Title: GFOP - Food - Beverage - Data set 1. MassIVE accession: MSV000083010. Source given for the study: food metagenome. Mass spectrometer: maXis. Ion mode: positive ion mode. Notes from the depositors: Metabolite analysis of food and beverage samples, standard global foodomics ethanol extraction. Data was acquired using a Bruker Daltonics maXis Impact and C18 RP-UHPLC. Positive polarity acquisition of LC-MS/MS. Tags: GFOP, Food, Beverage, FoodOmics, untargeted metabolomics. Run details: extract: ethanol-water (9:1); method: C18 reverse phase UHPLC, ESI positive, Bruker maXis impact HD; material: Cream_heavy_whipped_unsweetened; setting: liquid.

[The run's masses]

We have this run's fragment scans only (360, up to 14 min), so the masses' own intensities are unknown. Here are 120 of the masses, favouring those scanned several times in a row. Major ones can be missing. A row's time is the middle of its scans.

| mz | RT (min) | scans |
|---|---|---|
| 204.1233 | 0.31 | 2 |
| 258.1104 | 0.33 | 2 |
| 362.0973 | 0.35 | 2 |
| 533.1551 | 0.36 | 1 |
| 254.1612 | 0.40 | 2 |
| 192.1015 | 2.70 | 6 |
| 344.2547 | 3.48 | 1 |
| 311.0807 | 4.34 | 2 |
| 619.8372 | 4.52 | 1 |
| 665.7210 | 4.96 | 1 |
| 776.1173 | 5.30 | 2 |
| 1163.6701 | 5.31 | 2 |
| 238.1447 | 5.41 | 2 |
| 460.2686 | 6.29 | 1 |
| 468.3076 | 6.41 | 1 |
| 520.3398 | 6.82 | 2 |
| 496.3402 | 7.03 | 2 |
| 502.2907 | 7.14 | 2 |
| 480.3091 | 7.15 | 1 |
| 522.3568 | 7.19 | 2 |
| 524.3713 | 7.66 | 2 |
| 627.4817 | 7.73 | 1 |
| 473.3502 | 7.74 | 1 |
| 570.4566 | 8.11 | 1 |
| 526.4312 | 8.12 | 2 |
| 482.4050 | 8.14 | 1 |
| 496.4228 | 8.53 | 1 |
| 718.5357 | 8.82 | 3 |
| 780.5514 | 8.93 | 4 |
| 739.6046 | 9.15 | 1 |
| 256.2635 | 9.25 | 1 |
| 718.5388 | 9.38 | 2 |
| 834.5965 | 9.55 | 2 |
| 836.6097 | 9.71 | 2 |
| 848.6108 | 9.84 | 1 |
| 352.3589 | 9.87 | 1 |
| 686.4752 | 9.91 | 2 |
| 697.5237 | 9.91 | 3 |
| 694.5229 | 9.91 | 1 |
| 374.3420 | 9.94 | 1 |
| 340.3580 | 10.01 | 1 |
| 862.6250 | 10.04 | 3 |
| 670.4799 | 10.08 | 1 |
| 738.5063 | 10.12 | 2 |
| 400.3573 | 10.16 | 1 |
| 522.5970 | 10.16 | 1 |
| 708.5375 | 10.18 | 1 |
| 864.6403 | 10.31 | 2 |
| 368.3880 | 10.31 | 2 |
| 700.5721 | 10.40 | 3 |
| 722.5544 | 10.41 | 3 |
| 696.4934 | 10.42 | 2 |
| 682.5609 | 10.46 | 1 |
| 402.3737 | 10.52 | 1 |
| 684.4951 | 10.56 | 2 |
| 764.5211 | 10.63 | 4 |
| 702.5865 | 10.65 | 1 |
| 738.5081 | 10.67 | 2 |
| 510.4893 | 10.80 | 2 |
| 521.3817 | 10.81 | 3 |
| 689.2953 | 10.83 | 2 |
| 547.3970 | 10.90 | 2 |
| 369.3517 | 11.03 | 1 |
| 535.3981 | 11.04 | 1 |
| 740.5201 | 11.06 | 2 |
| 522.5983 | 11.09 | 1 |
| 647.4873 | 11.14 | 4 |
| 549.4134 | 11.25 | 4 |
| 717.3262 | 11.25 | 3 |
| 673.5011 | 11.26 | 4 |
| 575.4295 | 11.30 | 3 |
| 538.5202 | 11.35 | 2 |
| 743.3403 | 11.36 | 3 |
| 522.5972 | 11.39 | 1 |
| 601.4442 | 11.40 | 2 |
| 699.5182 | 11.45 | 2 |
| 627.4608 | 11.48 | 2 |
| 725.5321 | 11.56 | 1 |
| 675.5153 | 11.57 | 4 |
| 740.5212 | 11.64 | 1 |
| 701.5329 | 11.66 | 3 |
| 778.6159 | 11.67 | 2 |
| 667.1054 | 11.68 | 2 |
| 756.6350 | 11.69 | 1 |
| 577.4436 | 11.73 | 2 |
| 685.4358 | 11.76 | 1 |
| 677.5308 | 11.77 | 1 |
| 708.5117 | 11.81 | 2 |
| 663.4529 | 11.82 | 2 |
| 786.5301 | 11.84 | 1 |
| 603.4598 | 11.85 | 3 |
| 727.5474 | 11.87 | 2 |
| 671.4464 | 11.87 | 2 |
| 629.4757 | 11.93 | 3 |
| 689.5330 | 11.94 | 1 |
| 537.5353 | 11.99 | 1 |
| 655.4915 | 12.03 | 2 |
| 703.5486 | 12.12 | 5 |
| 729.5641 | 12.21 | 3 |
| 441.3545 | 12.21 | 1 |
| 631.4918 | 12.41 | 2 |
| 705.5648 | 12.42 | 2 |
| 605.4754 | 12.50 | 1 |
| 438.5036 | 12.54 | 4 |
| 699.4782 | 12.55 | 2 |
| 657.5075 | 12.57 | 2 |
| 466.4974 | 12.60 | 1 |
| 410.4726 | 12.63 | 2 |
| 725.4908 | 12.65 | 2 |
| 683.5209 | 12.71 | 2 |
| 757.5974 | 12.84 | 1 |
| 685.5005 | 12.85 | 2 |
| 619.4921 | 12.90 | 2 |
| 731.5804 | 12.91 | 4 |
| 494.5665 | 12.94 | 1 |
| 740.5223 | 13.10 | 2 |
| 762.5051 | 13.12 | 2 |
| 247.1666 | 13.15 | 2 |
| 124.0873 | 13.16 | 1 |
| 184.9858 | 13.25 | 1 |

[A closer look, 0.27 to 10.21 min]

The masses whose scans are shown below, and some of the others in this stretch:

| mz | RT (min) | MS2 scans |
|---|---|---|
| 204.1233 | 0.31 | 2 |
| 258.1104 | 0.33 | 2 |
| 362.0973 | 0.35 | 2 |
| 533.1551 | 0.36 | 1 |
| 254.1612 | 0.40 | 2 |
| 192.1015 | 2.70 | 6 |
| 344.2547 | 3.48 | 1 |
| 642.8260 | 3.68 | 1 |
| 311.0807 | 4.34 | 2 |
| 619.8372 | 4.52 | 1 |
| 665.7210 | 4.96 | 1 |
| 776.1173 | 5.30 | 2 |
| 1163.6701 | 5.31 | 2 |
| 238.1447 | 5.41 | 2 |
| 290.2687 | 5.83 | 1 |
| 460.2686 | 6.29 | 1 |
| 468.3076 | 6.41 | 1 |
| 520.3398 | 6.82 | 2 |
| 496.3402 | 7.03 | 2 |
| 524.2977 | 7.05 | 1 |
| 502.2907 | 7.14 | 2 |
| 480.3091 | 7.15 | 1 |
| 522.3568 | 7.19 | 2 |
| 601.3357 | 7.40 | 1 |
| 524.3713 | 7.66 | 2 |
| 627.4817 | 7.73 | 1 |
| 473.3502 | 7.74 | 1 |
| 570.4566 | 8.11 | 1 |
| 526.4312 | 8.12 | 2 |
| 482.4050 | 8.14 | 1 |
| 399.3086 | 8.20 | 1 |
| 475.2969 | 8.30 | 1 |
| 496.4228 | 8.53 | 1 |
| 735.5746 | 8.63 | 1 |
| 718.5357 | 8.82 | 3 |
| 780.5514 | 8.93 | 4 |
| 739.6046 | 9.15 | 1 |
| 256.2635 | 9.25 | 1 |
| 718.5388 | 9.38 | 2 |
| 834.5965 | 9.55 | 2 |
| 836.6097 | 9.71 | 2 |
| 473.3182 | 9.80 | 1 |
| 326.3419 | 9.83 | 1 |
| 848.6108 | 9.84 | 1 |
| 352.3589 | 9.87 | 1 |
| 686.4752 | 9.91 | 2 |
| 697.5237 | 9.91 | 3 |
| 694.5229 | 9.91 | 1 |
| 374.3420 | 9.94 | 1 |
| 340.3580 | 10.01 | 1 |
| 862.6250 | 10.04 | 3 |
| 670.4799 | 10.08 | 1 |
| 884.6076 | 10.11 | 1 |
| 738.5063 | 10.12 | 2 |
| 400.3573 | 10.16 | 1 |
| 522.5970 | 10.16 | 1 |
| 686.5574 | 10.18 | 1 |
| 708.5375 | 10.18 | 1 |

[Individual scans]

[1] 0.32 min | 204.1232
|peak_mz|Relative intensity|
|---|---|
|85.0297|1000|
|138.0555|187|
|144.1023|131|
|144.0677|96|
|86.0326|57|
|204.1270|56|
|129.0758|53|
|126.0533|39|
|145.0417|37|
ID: Composition C9H18NO4+; not identified further. This scan alone may not settle the call.

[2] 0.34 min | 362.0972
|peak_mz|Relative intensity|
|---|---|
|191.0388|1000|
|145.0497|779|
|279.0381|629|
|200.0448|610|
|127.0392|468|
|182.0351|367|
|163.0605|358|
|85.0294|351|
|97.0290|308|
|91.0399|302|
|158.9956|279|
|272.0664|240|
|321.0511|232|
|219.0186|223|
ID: Precursor loses C6H10O5 to 200.0448, C6H12O6 to 182.0351. By mass alone: 163.0605 C6H11O5+, 127.0392 C6H7O3+, 97.0290 C5H5O2+, 91.0399 C3H7O3+. Commonly read as 163.0605 (hexose oxonium), though other structures fit.

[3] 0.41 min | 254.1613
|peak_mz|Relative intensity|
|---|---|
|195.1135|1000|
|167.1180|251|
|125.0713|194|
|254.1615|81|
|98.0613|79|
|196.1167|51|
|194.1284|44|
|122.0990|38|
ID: [M+H]+ of C11H19N5O2; a weak lead is Verpacamide A, NC(N)=NCCCC1NC(=O)C2CCCN2C1=O or something close to it.
Fragment ions:
254.1615 = C11H20N5O2+ (precursor)
195.1135 = C10H15N2O2+ (CH5N3 lost)
194.1284 = C10H16N3O+ (CH4N2O lost)
167.1180 = C9H15N2O+ (C2H5N3O lost)
125.0713 = C6H9N2O+ (C5H11N3O lost)

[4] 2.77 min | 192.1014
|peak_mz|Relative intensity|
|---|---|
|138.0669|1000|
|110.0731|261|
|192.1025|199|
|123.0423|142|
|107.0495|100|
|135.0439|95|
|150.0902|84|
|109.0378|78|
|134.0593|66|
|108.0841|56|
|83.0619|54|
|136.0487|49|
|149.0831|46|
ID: Best ion formula, uncertain: C11H14NO2+. This scan alone may not settle the call.
Fragment ions:
192.1025 = C11H14NO2+ (precursor)
138.0669 = C8H10O2+•
135.0439 = C8H7O2+ (C3H7N lost)
107.0495 = C7H7O+ (C4H7NO lost)

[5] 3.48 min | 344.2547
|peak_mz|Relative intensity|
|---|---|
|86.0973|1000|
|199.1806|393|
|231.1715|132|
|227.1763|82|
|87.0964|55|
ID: C17H34N3O4+; most likely C17H33N3O4 as [M+H]+. No structure assigned.
Fragment ions:
231.1715 = C11H23N2O3+ (C6H11NO lost)
227.1763 = C12H23N2O2+ (C5H11NO2 lost)
199.1806 = C11H23N2O+ (C6H11NO3 lost)
86.0973 = C5H12N+
Ranked candidates for C17H33N3O4 [M+H]+:
Ile-Ile-Val, CCC(C)C(N)C(=O)NC(C(=O)NC(C(=O)O)C(C)C)C(C)CC 0.18
Leu-Ile-Val, CCC(C)C(NC(=O)C(N)CC(C)C)C(=O)NC(C(=O)O)C(C)C 0.07
Ile-Leu-Val, CCC(C)C(N)C(=O)NC(CC(C)C)C(=O)NC(C(=O)O)C(C)C 0.07
Leu-Leu-Val, CC(C)CC(N)C(=O)NC(CC(C)C)C(=O)NC(C(=O)O)C(C)C 0.05
not listed 0.63

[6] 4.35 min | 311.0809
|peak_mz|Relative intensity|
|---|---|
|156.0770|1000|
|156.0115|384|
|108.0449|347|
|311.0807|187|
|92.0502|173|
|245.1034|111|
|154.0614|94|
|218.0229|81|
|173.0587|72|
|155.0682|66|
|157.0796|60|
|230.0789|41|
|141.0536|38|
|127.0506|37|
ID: Likely Sulfadimethoxine, COc1cc(NS(=O)(=O)c2ccc(N)cc2)nc(OC)n1 (C12H14N4O4S, [M+H]+).
Fragment ions:
311.0807 = C12H15N4O4S+ (precursor)
245.1034 = C12H13N4O2+ (H2O2S lost)
218.0229 = C6H8N3O4S+ (*S(=O)(=O)Nc1cc(OC)nc(OC)n1)
156.0770 = C6H10N3O2+ (*Nc1cc(OC)nc(OC)n1)
156.0115 = C6H6NO2S+ (*S(=O)(=O)c1ccc(N)cc1)
154.0614 = C6H8N3O2+ (*Nc1cc(OC)nc(OC)n1)
108.0449 = C6H6NO+
92.0502 = C6H6N+ (*c1ccc(N)cc1)
Ranked candidates for C12H14N4O4S [M+H]+:
Sulfadimethoxine, COc1cc(NS(=O)(=O)c2ccc(N)cc2)nc(OC)n1 0.79
sulphamoprine, COc1cc(OC)nc(NS(=O)(=O)c2ccc(N)cc2)n1 0.09
Sulfadoxine, COc1ncnc(NS(=O)(=O)c2ccc(N)cc2)c1OC 0.05
not listed 0.07

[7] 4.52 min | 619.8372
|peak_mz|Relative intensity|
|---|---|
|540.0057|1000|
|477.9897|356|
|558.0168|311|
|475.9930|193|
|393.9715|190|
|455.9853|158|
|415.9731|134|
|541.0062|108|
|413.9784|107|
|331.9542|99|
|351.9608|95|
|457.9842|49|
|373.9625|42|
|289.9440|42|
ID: Likely inorganic or metal-containing ion.

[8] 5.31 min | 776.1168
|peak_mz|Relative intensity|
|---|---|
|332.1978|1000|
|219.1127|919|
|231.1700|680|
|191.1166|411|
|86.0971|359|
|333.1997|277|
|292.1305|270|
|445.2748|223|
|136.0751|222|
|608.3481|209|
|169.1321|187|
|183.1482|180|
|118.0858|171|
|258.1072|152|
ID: By mass alone: 118.0858 C5H12NO2+, 86.0971 C5H12N+. Commonly read as 86.0971 (leucine or isoleucine immonium), though other structures fit.

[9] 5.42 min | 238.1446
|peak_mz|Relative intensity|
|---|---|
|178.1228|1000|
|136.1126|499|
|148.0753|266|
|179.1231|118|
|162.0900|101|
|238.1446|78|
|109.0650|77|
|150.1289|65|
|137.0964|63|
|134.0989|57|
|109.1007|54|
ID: C13H20NO3+; most likely C13H19NO3 as [M+H]+. No structure assigned.
Fragment ions:
238.1446 = C13H20NO3+ (precursor)
178.1228 = C11H16NO+ (C2H4O2 lost)
150.1289 = C10H16N+ (C3H4O3 lost)
148.0753 = C9H10NO+ (C4H10O2 lost)
137.0964 = C9H13O+ (C4H7NO2 lost)
136.1126 = C9H14N+ (C4H6O3 lost)
109.1007 = C8H13+ (C5H7NO3 lost)
109.0650 = C7H9O+ (C6H11NO2 lost)

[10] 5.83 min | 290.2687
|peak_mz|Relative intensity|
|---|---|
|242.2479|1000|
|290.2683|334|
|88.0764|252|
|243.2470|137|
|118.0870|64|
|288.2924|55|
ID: C16H36NO3+; most likely C16H35NO3 as [M+H]+. No structure assigned.
Fragment ions:
290.2683 = C16H36NO3+ (precursor)
242.2479 = C15H32NO+ (CH4O2 lost)
118.0870 = C5H12NO2+ (C11H24O lost)
88.0764 = C4H10NO+
Ranked candidates for C16H35NO3 [M+H]+:
N,N-bis(2-hydroxyethyl)dodecan-1-amine oxide, CCCCCCCCCCCC[N+]([O-])(CCO)CCO 0.46
not listed 0.54

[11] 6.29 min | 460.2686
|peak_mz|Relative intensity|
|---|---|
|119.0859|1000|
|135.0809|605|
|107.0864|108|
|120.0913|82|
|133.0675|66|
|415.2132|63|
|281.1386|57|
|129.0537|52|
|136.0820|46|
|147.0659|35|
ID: Best ion formula, uncertain: C26H38NO6+. This scan alone may not settle the call.
Fragment ions:
415.2132 = C24H31O6+ (C2H7N lost)
281.1386 = C15H21O5+ (C11H17NO lost)
135.0809 = C9H11O+
119.0859 = C9H11+
107.0864 = C8H11+

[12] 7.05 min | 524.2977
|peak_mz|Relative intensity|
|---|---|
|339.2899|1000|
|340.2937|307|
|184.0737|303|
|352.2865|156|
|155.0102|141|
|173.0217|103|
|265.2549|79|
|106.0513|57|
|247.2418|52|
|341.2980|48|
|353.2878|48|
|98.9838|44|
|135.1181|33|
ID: A weak lead: LPS 18:1, C24H46NO9P, [M+H]+.
Fragment ions:
352.2865 = C21H38NO3+ (C3H9O6P lost)
339.2899 = C21H39O3+ (C3H8NO6P lost)
247.2418 = C18H31+
184.0737 = C5H15NO4P+
173.0217 = C3H10O6P+
155.0102 = C3H8O5P+
98.9838 = H4O4P+

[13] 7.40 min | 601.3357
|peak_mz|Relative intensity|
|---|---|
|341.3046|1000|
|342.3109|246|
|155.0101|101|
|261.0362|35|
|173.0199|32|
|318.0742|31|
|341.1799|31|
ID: Probably LPI 18:0, C27H53O12P, as [M+H]+.
Fragment ions:
341.3046 = C21H41O3+
155.0101 = C3H8O5P+

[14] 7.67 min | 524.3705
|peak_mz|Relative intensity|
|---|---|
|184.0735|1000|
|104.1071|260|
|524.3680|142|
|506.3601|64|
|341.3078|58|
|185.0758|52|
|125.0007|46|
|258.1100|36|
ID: [M+H]+ of LPC 18:0, C26H54NO7P (rule-based lipid annotation).
Fragment ions:
524.3680 = C26H55NO7P+ (precursor)
506.3601 = C26H53NO6P+ (H2O lost)
184.0735 = C5H15NO4P+
125.0007 = C2H6O4P+
104.1071 = C5H14NO+

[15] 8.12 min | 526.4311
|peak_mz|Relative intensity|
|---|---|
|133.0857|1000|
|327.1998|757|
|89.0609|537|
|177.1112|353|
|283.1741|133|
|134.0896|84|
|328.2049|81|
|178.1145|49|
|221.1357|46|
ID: C27H60NO8+; most likely C27H56O8 as [M+NH4]+. No structure assigned. This scan alone may not settle the call.
Ranked candidates for C27H56O8 [M+NH4]+:
CCCCCCCCCCCCCOCCOCCOCCOCCOCCOCCOCCO 0.16
CCCCCCCCCCCC(C)OCCOCCOCCOCCOCCOCCOCCO (in silico) 0.05
not listed 0.79

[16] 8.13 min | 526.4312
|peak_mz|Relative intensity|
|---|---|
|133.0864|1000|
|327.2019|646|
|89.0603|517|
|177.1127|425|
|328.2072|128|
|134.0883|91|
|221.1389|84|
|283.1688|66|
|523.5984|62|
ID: C27H60NO8+; most likely C27H56O8 as [M+NH4]+. No structure assigned.
Fragment ions:
327.2019 = C14H31O8+ (C13H29N lost)
Ranked candidates for C27H56O8 [M+NH4]+:
CCCCCCCCCCCCCOCCOCCOCCOCCOCCOCCOCCO 0.19
CCCCCCCCCCCC(C)OCCOCCOCCOCCOCCOCCOCCO (in silico) 0.10
not listed 0.71

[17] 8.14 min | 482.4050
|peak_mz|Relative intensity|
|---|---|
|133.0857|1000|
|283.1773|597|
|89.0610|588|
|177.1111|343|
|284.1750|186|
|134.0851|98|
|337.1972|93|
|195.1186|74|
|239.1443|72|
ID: Composition C25H56NO7+; not identified further. This scan alone may not settle the call.

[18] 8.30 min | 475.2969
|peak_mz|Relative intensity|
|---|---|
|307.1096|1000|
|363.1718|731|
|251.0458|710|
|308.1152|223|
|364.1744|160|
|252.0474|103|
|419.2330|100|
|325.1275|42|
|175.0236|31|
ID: Tentatively bis(2,4-ditert-butylphenyl) hydrogen phosphate, CC(C)(C)c1ccc(OP(=O)(O)Oc2ccc(C(C)(C)C)cc2C(C)(C)C)c(C(C)(C)C)c1 (C28H43O4P, [M+H]+). This scan alone may not settle the call.
Fragment ions:
363.1718 = C20H28O4P+ (C8H16 lost)
307.1096 = C16H20O4P+ (C12H24 lost)
Ranked candidates for C28H43O4P [M+H]+:
bis(2,4-ditert-butylphenyl) hydrogen phosphate, CC(C)(C)c1ccc(OP(=O)(O)Oc2ccc(C(C)(C)C)cc2C(C)(C)C)c(C(C)(C)C)c1 0.64
not listed 0.36

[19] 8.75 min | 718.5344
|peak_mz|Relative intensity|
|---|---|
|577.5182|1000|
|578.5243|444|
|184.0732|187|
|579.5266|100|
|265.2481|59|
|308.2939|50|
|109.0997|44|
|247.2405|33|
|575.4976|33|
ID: Composition C39H77NO8P+; not identified further.
Fragment ions:
577.5182 = C37H69O4+ (C2H8NO4P lost)
184.0732 = C5H15NO4P+

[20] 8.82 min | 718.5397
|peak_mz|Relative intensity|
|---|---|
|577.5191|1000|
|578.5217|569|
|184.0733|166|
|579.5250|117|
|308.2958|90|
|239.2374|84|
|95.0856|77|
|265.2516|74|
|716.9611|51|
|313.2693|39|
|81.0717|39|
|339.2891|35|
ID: Composition C39H77NO8P+; not identified further.
Fragment ions:
577.5191 = C37H69O4+ (C2H8NO4P lost)
308.2958 = C20H38NO+
239.2374 = C16H31O+
184.0733 = C5H15NO4P+
95.0856 = C7H11+

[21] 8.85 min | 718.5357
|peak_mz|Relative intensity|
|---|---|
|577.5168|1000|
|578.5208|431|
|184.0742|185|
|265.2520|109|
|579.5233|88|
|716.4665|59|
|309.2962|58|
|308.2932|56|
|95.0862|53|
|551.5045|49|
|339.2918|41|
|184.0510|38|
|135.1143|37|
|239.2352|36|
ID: Composition C39H77NO8P+; not identified further.

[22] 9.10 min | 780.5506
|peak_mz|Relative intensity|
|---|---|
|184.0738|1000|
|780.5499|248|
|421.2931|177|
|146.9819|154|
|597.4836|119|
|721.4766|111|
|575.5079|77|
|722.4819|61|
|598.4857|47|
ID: Best ion formula, uncertain: C42H80NNaO8P+.
Fragment ions:
780.5499 = C42H80NNaO8P+ (precursor)
721.4766 = C39H71NaO8P+ (C3H9N lost)
421.2931 = C23H42NaO5+
146.9819 = C2H5NaO4P+

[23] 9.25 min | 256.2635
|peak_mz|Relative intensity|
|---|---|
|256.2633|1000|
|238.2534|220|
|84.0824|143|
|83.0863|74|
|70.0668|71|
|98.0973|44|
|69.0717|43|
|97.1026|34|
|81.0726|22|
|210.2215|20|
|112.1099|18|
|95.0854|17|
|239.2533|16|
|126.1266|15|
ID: C16H34NO+; most likely C16H33NO as [M+H]+. No structure assigned. This scan alone may not settle the call.
Fragment ions:
256.2633 = C16H34NO+ (precursor)
238.2534 = C16H32N+ (H2O lost)
210.2215 = C14H28N+ (C2H6O lost)
98.0973 = C6H12N+ (C10H22O lost)
95.0854 = C7H11+
83.0863 = C6H11+ (C10H23NO lost)

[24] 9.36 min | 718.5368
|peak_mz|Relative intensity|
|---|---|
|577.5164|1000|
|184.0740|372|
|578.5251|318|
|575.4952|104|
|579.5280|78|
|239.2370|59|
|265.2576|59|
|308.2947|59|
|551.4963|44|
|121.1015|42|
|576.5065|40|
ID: Composition C39H77NO8P+; not identified further.

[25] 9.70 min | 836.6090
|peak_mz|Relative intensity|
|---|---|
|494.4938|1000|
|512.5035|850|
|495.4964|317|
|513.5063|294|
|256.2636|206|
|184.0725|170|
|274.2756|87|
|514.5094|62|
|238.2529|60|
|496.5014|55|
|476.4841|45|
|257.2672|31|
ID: Probably Hex2Cer 32:0;O2, C44H85NO13, as [M+H]+.
Fragment ions:
512.5035 = C32H66NO3+
494.4938 = C32H64NO2+
476.4841 = C32H62NO+
274.2756 = C16H36NO2+
256.2636 = C16H34NO+
238.2529 = C16H32N+

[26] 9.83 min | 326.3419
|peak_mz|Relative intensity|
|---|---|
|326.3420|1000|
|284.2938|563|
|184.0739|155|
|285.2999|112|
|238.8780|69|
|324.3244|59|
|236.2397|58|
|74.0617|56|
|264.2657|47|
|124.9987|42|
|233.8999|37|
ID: Best ion formula, uncertain: C21H44NO+.

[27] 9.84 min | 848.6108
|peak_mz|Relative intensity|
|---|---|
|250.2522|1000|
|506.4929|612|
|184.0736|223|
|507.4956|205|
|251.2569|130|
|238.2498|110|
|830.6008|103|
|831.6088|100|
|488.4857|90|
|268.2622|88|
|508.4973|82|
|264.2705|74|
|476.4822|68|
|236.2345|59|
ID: Composition C45H86NO13+; not identified further.

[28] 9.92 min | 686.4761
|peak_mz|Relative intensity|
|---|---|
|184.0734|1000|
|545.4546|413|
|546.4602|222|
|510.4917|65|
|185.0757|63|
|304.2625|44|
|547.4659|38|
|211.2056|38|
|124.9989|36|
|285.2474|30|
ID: Composition C37H69NO8P+; not identified further. Class: Glycerophospholipids.
Fragment ions:
184.0734 = C5H15NO4P+

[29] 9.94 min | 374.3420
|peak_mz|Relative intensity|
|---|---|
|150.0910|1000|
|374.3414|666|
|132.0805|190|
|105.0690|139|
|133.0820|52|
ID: Best ion formula, uncertain: C25H44NO+.
Fragment ions:
374.3414 = C25H44NO+ (precursor)
150.0910 = C9H12NO+
132.0805 = C9H10N+

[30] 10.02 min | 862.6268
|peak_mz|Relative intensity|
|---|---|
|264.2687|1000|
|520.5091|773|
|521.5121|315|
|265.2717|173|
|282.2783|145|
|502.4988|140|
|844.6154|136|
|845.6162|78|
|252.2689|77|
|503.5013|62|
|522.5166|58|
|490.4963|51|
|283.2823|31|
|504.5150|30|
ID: Hex2Cer 18:1;O2/16:0, C46H87NO13, [M+H]+ (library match). Double-bond positions are not determined.
Fragment ions:
844.6154 = C46H86NO12+ (H2O lost)
520.5091 = C34H66NO2+
504.5150 = C34H66NO+
502.4988 = C34H64NO+
264.2687 = C18H34N+
252.2689 = C17H34N+

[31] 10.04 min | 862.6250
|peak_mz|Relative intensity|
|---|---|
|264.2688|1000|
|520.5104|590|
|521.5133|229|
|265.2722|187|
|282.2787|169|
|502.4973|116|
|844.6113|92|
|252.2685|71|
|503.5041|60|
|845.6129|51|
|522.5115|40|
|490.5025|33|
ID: [M+H]+ of Hex2Cer 18:1;O2/16:0, C46H87NO13; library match, given at the level the spectrum supports.
Fragment ions:
520.5104 = C34H66NO2+
502.4973 = C34H64NO+
282.2787 = C18H36NO+
264.2688 = C18H34N+
252.2685 = C17H34N+

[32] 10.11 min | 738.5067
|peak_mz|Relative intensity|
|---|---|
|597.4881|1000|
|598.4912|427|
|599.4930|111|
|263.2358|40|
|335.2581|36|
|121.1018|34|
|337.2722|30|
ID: PE 36:5, C41H72NO8P, [M+H]+; phosphatidylethanolamine by its class-specific fragments.
Fragment ions:
597.4881 = C39H65O4+ (C2H8NO4P lost)

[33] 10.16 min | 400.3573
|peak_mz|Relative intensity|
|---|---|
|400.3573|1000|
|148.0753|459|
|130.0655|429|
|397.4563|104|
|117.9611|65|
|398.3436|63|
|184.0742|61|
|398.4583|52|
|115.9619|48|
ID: [M+H]+ of C27H45NO; a weak lead is N-octadecyl-3-phenylprop-2-enamide, CCCCCCCCCCCCCCCCCCNC(=O)C=Cc1ccccc1 or something close to it.
Fragment ions:
400.3573 = C27H46NO+ (precursor)
148.0753 = C9H10NO+
130.0655 = C9H8N+

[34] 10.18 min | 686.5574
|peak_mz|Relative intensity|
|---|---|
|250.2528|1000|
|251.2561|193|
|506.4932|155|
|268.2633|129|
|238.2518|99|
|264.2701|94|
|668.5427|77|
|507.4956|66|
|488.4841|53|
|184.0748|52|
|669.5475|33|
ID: A weak lead: HexCer 33:1;O2, C39H75NO8, [M+H]+.
Fragment ions:
506.4932 = C33H64NO2+ (C6H12O6 lost)
488.4841 = C33H62NO+ (C6H14O7 lost)
268.2633 = C17H34NO+
264.2701 = C18H34N+
250.2528 = C17H32N+

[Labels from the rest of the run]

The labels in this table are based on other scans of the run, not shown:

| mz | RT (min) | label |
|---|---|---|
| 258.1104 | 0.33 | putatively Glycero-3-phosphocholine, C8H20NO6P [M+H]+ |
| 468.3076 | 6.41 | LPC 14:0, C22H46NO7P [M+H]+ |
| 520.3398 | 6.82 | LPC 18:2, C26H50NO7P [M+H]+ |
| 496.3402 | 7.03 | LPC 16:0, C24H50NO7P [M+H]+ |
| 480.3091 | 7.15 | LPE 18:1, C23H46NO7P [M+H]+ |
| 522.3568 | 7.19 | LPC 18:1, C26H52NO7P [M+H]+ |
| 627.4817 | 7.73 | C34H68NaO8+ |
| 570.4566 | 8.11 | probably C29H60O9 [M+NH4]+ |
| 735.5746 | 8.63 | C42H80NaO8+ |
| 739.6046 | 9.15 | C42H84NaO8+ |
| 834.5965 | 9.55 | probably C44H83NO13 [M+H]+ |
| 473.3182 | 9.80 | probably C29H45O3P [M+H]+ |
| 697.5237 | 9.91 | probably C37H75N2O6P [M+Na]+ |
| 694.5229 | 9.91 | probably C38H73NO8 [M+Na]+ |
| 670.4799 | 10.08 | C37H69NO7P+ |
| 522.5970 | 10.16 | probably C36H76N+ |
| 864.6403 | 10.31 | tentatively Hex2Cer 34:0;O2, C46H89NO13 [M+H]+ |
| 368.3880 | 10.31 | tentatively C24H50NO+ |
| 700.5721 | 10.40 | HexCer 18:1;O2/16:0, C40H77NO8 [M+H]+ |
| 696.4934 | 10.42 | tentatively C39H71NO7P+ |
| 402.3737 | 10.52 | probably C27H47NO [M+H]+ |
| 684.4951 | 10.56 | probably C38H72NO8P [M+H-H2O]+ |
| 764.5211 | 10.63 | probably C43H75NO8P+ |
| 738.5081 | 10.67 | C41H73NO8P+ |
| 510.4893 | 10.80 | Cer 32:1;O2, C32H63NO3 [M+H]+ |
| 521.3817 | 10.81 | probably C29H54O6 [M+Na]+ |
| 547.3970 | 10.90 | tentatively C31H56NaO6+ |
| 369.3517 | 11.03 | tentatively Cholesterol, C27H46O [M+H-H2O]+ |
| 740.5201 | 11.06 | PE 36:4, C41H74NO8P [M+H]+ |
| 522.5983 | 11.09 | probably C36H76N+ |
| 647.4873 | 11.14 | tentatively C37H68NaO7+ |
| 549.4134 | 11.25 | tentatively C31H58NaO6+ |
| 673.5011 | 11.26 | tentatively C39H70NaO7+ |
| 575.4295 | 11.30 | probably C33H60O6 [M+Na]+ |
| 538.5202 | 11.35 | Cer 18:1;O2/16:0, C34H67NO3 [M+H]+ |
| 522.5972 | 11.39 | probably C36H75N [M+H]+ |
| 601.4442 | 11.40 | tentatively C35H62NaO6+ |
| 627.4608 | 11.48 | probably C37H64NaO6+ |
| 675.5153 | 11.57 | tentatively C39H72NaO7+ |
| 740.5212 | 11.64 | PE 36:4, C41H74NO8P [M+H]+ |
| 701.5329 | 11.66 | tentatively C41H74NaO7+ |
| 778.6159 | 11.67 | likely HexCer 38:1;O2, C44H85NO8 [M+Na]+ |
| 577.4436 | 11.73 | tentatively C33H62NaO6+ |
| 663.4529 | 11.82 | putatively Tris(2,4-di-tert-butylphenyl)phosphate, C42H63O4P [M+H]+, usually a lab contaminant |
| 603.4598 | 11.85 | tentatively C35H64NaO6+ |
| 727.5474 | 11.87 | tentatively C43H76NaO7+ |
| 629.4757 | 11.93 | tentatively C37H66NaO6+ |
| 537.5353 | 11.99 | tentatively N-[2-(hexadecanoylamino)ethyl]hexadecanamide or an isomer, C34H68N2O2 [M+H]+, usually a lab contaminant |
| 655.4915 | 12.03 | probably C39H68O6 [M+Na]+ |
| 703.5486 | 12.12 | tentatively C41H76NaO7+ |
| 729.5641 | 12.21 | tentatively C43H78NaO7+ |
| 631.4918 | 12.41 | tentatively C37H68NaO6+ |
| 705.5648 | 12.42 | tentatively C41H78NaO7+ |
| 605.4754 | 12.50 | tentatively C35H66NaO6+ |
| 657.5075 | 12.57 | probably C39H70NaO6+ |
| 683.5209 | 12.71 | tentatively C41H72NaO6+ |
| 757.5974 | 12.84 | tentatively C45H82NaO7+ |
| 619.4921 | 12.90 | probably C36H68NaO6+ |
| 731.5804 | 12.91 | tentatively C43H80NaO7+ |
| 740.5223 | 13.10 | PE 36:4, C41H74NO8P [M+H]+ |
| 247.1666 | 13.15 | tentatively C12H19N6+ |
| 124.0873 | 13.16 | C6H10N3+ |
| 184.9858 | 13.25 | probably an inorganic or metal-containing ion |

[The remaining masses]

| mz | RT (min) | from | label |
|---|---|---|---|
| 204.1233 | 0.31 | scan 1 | probably C9H18NO4+ |
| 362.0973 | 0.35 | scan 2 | unassigned |
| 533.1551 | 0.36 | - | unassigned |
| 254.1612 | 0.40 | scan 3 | tentatively Verpacamide A or an isomer, C11H19N5O2 [M+H]+ |
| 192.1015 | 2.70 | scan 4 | tentatively C11H14NO2+ |
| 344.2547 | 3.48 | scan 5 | probably C17H33N3O4 [M+H]+ |
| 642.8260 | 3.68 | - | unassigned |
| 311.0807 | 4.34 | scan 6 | likely Sulfadimethoxine, C12H14N4O4S [M+H]+, often an added standard |
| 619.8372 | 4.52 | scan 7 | probably an inorganic or metal-containing ion |
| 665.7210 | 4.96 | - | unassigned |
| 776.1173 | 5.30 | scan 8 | unassigned |
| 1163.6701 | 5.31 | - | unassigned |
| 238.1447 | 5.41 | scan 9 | probably C13H19NO3 [M+H]+ |
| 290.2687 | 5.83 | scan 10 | probably C16H35NO3 [M+H]+ |
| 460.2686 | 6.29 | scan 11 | tentatively C26H38NO6+ |
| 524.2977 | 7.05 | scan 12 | tentatively LPS 18:1, C24H46NO9P [M+H]+ |
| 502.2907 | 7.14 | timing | probably [M+Na]+ of the molecule that gives 480.3091 (LPE 18:1) |
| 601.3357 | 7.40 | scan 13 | likely LPI 18:0, C27H53O12P [M+H]+ |
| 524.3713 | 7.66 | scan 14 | LPC 18:0, C26H54NO7P [M+H]+ |
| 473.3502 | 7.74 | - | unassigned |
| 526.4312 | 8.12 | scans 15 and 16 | probably C27H56O8 [M+NH4]+ |
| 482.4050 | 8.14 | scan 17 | probably C25H56NO7+ |
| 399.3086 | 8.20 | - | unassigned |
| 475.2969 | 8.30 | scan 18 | tentatively bis(2,4-ditert-butylphenyl) hydrogen phosphate, C28H43O4P [M+H]+, usually a lab contaminant |
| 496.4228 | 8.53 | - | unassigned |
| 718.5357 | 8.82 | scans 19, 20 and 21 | C39H77NO8P+ |
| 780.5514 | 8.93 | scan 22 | tentatively C42H80NNaO8P+ |
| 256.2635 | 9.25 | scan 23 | probably C16H33NO [M+H]+ |
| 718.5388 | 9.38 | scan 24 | probably C39H77NO8P+ |
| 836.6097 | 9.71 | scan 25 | likely Hex2Cer 32:0;O2, C44H85NO13 [M+H]+ |
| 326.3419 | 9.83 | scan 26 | tentatively C21H44NO+ |
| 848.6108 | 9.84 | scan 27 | probably C45H86NO13+ |
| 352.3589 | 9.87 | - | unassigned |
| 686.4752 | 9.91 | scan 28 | C37H69NO8P+ |
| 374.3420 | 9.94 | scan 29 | tentatively C25H44NO+ |
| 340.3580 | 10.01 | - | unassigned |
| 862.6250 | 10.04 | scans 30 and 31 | putatively Hex2Cer 18:1;O2/16:0, C46H87NO13 [M+H]+ |
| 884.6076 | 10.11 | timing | probably [M+Na]+ of the molecule that gives 862.6250 (putatively Hex2Cer 18:1;O2/16:0) |
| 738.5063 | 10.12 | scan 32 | PE 36:5, C41H72NO8P [M+H]+ |
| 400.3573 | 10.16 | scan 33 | tentatively N-octadecyl-3-phenylprop-2-enamide or an isomer, C27H45NO [M+H]+ |
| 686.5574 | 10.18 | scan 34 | tentatively HexCer 33:1;O2, C39H75NO8 [M+H]+ |
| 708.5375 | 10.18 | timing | probably [M+Na]+ of the molecule that gives 686.5574 (tentatively HexCer 33:1;O2) |
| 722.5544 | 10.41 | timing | probably [M+Na]+ of the molecule that gives 700.5721 (HexCer 18:1;O2/16:0) |
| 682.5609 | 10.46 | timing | probably [M+H-H2O]+ of the molecule that gives 700.5721 (HexCer 18:1;O2/16:0) |
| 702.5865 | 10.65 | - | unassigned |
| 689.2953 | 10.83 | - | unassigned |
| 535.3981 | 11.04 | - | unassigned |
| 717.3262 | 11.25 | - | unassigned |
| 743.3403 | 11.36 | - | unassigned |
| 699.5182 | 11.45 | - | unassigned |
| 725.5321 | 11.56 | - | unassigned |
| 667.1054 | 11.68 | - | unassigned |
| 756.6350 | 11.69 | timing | probably [M+H]+ of the molecule that gives 778.6159 (likely HexCer 38:1;O2) |
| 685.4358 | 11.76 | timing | probably [M+Na]+ of the molecule that gives 663.4529 (putatively Tris(2,4-di-tert-butylphenyl)phosphate), usually a lab contaminant |
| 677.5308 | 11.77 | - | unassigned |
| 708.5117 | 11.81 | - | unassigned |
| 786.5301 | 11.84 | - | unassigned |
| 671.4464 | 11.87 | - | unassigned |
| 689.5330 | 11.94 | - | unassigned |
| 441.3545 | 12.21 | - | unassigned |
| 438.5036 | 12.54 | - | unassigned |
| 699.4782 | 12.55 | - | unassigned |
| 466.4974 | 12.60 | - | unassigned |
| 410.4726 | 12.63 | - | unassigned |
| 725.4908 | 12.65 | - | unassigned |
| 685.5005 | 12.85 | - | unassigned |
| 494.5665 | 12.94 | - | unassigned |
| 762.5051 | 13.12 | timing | probably [M+Na]+ of the molecule that gives 740.5223 (PE 36:4) |

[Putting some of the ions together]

- At 7.15 min, 2 masses probably come from one molecule, LPE 18:1 (C23H46NO7P): 480.3091 [M+H]+ and 502.2907 [M+Na]+.
- At 10.04 min, 2 masses probably come from one molecule, putatively Hex2Cer 18:1;O2/16:0 (C46H87NO13): 862.6250 [M+H]+ and 884.6076 [M+Na]+.
- At 10.18 min, 2 masses probably come from one molecule, tentatively HexCer 33:1;O2 (C39H75NO8): 686.5574 [M+H]+ and 708.5375 [M+Na]+.
- At 10.40 min, 3 masses probably come from one molecule, HexCer 18:1;O2/16:0 (C40H77NO8): 700.5721 [M+H]+, 722.5544 [M+Na]+ and 682.5609 [M+H-H2O]+.
- At 11.67 min, 2 masses probably come from one molecule, likely HexCer 38:1;O2 (C44H85NO8): 778.6159 [M+Na]+ and 756.6350 [M+H]+.
- At 11.82 min, 2 masses probably come from one molecule, putatively Tris(2,4-di-tert-butylphenyl)phosphate (C42H63O4P), usually a lab contaminant: 663.4529 [M+H]+ and 685.4358 [M+Na]+.
- At 13.10 min, 2 masses probably come from one molecule, PE 36:4 (C41H74NO8P): 740.5223 [M+H]+ and 762.5051 [M+Na]+.